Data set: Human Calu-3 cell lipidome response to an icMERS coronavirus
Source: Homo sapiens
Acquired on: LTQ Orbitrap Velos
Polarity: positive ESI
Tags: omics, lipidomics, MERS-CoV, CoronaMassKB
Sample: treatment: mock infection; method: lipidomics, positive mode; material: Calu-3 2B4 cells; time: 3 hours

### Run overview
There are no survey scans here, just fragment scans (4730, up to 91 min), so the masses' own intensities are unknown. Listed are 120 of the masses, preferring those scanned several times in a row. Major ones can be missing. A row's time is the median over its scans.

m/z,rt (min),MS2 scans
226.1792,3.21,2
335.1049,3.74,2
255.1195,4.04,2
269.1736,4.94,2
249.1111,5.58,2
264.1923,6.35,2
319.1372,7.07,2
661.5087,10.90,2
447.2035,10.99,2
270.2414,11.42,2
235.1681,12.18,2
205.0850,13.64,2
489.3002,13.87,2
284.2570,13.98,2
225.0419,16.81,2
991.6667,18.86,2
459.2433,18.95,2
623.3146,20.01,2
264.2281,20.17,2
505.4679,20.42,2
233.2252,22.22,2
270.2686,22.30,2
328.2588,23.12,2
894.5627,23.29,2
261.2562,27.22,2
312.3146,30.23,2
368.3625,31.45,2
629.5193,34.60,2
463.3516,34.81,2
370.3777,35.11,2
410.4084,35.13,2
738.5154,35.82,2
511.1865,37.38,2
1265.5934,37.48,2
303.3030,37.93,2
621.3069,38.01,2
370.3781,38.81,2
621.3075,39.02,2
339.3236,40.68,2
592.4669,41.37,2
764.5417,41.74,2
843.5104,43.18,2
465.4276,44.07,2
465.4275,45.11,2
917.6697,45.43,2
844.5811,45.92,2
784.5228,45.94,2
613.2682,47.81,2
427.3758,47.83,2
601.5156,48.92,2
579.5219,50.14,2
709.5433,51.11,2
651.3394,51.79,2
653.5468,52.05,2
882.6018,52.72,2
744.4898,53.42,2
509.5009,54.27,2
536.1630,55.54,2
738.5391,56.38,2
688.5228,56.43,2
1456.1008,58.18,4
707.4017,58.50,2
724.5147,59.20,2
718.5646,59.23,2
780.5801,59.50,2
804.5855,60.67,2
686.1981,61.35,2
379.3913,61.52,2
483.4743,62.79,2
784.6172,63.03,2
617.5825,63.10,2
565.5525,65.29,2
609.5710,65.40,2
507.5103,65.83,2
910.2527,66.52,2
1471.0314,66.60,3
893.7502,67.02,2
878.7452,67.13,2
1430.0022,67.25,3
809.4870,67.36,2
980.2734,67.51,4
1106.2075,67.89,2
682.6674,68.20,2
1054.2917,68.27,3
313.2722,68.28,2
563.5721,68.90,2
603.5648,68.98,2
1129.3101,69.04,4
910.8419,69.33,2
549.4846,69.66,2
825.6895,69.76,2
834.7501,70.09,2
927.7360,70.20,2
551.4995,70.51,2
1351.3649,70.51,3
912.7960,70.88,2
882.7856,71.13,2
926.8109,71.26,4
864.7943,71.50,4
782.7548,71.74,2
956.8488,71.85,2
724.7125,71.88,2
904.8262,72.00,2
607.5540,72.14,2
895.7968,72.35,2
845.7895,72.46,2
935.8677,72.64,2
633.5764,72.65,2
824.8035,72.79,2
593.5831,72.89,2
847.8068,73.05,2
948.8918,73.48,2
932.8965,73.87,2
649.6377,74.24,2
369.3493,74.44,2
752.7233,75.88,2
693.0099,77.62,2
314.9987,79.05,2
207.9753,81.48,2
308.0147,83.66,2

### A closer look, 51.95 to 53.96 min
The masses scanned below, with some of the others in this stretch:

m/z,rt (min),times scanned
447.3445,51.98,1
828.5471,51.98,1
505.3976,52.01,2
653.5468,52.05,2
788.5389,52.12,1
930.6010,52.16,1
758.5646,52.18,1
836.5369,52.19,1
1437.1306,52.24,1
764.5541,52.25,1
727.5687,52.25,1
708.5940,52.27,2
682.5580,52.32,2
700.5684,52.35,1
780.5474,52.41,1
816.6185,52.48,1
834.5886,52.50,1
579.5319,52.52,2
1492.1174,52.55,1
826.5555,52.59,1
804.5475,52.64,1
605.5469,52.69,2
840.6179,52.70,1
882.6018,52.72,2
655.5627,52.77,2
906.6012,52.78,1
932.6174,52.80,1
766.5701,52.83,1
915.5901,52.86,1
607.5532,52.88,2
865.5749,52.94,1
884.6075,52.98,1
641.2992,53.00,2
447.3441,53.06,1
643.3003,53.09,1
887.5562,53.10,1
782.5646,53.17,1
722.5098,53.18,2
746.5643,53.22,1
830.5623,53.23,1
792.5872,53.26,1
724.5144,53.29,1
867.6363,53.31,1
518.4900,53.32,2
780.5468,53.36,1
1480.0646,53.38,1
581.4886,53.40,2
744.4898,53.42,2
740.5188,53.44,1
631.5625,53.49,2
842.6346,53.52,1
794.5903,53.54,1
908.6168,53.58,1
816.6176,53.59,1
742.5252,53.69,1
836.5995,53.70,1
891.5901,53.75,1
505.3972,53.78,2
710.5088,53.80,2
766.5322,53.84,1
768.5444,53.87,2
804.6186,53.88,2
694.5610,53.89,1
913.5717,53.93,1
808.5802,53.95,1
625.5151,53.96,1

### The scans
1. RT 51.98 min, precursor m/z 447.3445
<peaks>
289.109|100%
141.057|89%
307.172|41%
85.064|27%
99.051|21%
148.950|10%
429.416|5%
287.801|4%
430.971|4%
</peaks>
Ion formula probably C28H47O4+. This scan alone may not settle the call. Much of the strong signal is not assigned to this ion.

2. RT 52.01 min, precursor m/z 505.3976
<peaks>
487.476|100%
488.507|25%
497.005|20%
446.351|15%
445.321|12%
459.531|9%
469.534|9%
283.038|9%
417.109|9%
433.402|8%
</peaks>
Ion formula probably C30H53N2O4+. This scan alone may not settle the call.

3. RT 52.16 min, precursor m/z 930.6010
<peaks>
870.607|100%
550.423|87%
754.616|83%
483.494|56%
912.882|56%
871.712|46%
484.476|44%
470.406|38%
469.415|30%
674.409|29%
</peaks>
Ion formula probably C49H89NO13P+.

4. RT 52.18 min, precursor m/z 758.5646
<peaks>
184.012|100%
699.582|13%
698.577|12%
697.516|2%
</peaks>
Composition C42H81NO8P+; not identified further. Likely class: Glycerophospholipids. This scan alone may not settle the call.

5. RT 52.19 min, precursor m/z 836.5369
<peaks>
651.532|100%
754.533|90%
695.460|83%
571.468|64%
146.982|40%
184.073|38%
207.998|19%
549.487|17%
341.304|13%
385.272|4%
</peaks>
Ion formula probably C46H79NO10P+.

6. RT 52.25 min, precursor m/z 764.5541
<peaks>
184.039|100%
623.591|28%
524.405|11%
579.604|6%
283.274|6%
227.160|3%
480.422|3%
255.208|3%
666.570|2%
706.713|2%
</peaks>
A weak lead: PC O-36:6, C44H78NO7P, [M+H]+. This scan alone may not settle the call.
Peaks: m/z 524.405 C27H59NO6P+; m/z 184.039 C11H6NO2+

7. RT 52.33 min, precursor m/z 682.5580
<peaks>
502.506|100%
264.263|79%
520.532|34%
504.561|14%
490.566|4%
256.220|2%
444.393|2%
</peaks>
Likely inorganic or metal-containing ion.

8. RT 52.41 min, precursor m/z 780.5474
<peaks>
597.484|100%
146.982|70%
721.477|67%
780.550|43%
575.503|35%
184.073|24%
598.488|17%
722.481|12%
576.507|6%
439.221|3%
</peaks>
A weak lead: PC 34:2, C42H80NO8P, [M+Na]+.
Peaks: m/z 780.550 C42H80NNaO8P+ precursor; m/z 721.477 C39H71NaO8P+ loss of C3H9N; m/z 575.503 C37H67O4+; m/z 146.982 C2H5NaO4P+

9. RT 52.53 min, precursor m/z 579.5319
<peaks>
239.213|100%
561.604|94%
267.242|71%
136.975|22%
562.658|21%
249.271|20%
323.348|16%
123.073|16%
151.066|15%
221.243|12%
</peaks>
Composition C37H71O4+; not identified further. This scan alone may not settle the call.

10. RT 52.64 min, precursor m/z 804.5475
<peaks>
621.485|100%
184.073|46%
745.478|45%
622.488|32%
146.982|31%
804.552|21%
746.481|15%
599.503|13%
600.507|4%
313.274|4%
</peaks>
A weak lead: PC 36:4, C44H80NO8P, [M+Na]+.
Peaks: m/z 804.552 C44H80NNaO8P+ precursor; m/z 745.478 C41H71NaO8P+ loss of C3H9N; m/z 599.503 C39H67O4+; m/z 313.274 C19H37O3+; m/z 146.982 C2H5NaO4P+

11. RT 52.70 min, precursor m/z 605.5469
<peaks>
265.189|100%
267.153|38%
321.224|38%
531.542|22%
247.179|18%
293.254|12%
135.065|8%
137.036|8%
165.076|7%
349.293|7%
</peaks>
Ion formula probably C39H73O4+.

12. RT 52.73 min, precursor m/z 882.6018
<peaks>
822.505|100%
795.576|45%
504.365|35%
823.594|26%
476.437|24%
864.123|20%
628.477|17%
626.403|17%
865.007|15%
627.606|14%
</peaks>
Ion formula probably C45H89NO13P+. This ion alone may not settle the call.

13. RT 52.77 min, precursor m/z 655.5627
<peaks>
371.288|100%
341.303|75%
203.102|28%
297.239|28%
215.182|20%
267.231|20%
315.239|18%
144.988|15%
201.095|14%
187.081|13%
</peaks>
Ion formula probably C43H75O4+. Much of the strong signal is not assigned to this ion.

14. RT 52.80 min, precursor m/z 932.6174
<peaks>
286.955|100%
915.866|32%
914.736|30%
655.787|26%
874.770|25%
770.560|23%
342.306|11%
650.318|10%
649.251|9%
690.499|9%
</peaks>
Ion formula probably C49H91NO13P+. Much of the strong signal is not assigned to this ion.

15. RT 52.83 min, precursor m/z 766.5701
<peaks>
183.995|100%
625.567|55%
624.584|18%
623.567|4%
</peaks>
Probably PC 36:3, C44H82NO8P, as [M+H-H2O]+.
Peaks: m/z 625.567 C39H78O3P+ loss of C5H3NO4

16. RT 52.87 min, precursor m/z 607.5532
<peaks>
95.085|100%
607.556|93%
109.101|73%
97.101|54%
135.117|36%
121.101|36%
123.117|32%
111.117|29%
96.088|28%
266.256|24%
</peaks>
Small ions: 135.117 C10H15+, 123.117 C9H15+, 121.101 C9H13+, 111.117 C8H15+, 109.101 C8H13+, 97.101 C7H13+, 95.085 C7H11+. Candidate ion formulas, none certain: C41H71N2O+, score 0.18.

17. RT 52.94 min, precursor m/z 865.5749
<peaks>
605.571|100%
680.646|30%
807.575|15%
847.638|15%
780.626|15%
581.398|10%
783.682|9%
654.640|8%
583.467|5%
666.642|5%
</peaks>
Ion formula probably C45H86O13P+. This ion alone may not settle the call.

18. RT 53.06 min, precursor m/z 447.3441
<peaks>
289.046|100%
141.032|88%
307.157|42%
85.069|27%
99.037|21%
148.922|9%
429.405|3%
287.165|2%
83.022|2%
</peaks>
Ion formula probably C28H47O4+. This scan alone may not settle the call. Much of the strong signal is not assigned to this ion.

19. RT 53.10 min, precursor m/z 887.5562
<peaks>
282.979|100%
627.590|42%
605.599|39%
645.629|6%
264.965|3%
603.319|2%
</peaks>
Ion formula probably C45H85NaO13P+. This scan alone may not settle the call.

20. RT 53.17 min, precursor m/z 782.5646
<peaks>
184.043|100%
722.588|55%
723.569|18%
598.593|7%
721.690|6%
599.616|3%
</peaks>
Ion formula probably C44H81NO8P+. This scan alone may not settle the call.
Peaks: m/z 723.569 C43H80O6P+ loss of CHNO2; m/z 598.593 C41H76NO+ loss of C3H5O7P

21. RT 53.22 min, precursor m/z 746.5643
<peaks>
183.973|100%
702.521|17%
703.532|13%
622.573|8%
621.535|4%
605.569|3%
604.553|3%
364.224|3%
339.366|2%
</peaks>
Ion formula probably C41H81NO8P+. This scan alone may not settle the call. Much of the strong signal is not assigned to this ion.

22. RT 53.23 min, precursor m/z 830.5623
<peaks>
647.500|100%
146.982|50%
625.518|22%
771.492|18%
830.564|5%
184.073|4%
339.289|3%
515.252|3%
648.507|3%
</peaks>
Ion C46H82NNaO8P+, likely [M+Na]+ of C46H82NO8P; structure open. Likely class: Glycerophospholipids.
Peaks: m/z 830.564 C46H82NNaO8P+ precursor; m/z 771.492 C43H73NaO8P+ loss of C3H9N; m/z 146.982 C2H5NaO4P+

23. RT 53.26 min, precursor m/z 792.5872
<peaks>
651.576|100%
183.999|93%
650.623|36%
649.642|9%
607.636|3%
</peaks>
Ion formula probably C46H83NO7P+.

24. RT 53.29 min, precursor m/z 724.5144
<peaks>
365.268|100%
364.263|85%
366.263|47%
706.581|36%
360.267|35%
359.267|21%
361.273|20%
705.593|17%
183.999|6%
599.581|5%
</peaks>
Ion formula probably C41H73NO7P+. The selected precursor is its M+2 isotope peak.

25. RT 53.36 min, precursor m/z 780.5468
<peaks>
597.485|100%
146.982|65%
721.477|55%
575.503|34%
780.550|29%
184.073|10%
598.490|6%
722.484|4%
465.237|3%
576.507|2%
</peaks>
Ion C42H80NNaO8P+, likely [M+Na]+ of C42H80NO8P; structure open. Likely class: Glycerophospholipids.
Peaks: m/z 780.550 C42H80NNaO8P+ precursor; m/z 721.477 C39H71NaO8P+ loss of C3H9N; m/z 575.503 C37H67O4+; m/z 146.982 C2H5NaO4P+

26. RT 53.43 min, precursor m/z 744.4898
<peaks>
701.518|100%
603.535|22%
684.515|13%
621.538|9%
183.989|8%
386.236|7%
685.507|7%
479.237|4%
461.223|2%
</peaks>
Composition C41H72NNaO7P+; not identified further. This scan alone may not settle the call.

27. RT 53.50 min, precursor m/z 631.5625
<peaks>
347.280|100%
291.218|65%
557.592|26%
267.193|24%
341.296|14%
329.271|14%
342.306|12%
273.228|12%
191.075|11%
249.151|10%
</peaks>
Composition C41H75O4+; not identified further. This scan alone may not settle the call. Much of the strong signal is not assigned to this ion.

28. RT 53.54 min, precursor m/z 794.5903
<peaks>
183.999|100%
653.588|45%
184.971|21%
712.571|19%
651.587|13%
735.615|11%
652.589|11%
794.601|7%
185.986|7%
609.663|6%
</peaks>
Ion formula probably C42H85NO10P+. This scan alone may not settle the call.

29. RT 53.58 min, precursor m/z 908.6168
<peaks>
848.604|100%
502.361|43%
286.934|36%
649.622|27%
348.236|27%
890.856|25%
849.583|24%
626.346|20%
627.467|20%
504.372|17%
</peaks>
Ion formula probably C47H91NO13P+. This scan alone may not settle the call.

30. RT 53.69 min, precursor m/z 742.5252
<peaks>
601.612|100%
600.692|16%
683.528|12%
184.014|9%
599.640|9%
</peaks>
Composition C41H75NO8P+; not identified further. The selected precursor is its M+2 isotope peak.

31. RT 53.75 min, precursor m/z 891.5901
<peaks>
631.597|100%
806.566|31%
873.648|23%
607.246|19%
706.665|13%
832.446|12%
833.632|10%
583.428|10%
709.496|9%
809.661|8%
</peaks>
Ion formula probably C47H88O13P+. This ion alone may not settle the call.

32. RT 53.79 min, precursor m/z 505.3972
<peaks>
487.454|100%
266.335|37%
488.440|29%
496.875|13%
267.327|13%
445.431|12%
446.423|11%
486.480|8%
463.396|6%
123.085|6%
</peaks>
Ion formula probably C30H53N2O4+. This scan alone may not settle the call.

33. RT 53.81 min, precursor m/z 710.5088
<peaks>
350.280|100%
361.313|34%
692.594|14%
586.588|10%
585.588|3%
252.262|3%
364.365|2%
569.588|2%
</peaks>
Ion formula probably C40H73NO7P+. This scan alone may not settle the call.
Peaks: m/z 350.280 C18H41NO3P+

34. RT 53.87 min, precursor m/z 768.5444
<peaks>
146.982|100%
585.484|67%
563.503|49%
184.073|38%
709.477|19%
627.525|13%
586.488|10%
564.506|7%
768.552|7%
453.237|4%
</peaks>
Ion formula probably C41H80NNaO8P+. Likely class: Glycerophospholipids.
Peaks: m/z 768.552 C41H80NNaO8P+ precursor; m/z 709.477 C38H71NaO8P+ loss of C3H9N; m/z 146.982 C2H5NaO4P+

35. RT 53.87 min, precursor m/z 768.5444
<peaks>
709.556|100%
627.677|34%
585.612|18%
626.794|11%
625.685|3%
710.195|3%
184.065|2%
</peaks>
Ion formula probably C41H80NNaO8P+. This scan alone may not settle the call.

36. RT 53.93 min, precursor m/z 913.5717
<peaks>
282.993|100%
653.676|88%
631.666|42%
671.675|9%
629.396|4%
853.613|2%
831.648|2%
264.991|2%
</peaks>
Ion formula probably C47H87NaO13P+. This scan alone may not settle the call. Much of the strong signal is not assigned to this ion.

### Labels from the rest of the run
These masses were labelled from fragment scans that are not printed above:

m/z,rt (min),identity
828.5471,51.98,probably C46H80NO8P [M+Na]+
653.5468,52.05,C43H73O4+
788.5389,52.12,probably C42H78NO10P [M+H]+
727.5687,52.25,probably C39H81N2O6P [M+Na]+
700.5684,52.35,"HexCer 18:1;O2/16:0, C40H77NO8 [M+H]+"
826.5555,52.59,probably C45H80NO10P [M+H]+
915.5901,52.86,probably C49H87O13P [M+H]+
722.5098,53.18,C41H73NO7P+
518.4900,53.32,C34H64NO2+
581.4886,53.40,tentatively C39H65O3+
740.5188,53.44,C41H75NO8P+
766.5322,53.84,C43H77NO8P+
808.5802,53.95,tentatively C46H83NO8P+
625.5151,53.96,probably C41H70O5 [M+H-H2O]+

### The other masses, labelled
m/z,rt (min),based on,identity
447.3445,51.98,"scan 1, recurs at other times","tentatively C28H47O4+ (the spectrum may be mixed) (perhaps background, or a peak's tail)"
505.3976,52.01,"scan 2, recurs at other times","tentatively C30H53N2O4+ (perhaps background, or a peak's tail)"
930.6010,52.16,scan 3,tentatively C49H89NO13P+
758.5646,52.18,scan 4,probably C42H81NO8P+
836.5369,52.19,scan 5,tentatively C46H79NO10P+
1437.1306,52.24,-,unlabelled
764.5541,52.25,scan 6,"tentatively PC O-36:6, C44H78NO7P [M+H]+"
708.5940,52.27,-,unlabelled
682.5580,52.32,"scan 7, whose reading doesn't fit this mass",unlabelled
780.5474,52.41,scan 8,"tentatively PC 34:2, C42H80NO8P [M+Na]+"
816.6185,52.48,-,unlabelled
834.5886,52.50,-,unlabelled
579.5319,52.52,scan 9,probably C37H71O4+
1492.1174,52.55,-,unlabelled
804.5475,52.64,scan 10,"tentatively PC 36:4, C44H80NO8P [M+Na]+"
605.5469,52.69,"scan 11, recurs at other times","tentatively C39H73O4+ (perhaps background, or a peak's tail)"
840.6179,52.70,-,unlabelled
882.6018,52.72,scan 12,tentatively C45H89NO13P+
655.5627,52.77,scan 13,tentatively C43H75O4+ (the spectrum may be mixed)
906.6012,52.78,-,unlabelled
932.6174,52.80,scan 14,tentatively C49H91NO13P+ (the spectrum may be mixed)
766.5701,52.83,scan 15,"likely PC 36:3, C44H82NO8P [M+H-H2O]+"
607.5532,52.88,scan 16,unlabelled
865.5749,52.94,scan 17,tentatively C45H86O13P+
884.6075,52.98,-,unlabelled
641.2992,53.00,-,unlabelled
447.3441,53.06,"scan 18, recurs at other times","tentatively C28H47O4+ (the spectrum may be mixed) (perhaps background, or a peak's tail)"
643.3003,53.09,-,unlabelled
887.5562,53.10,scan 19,tentatively C45H85NaO13P+
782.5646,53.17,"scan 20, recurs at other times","tentatively C44H81NO8P+ (perhaps background, or a peak's tail)"
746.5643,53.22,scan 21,tentatively C41H81NO8P+ (the spectrum may be mixed)
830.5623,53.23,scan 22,probably C46H82NO8P [M+Na]+
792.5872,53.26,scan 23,tentatively C46H83NO7P+
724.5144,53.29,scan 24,perhaps an isotope peak of C41H73NO7P+
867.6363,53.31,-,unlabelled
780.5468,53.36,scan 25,probably C42H80NO8P [M+Na]+
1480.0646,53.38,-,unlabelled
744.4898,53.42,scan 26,probably C41H72NNaO7P+
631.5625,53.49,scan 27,probably C41H75O4+ (the spectrum may be mixed)
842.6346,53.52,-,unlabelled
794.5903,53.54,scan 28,tentatively C42H85NO10P+
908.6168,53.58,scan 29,tentatively C47H91NO13P+
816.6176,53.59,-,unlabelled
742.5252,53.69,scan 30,perhaps an isotope peak of C41H75NO8P+
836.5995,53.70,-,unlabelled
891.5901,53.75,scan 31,tentatively C47H88O13P+
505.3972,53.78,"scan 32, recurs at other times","tentatively C30H53N2O4+ (perhaps background, or a peak's tail)"
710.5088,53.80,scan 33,tentatively C40H73NO7P+
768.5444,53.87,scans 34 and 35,tentatively C41H80NNaO8P+
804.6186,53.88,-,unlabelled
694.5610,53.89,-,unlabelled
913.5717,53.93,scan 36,tentatively C47H87NaO13P+ (the spectrum may be mixed)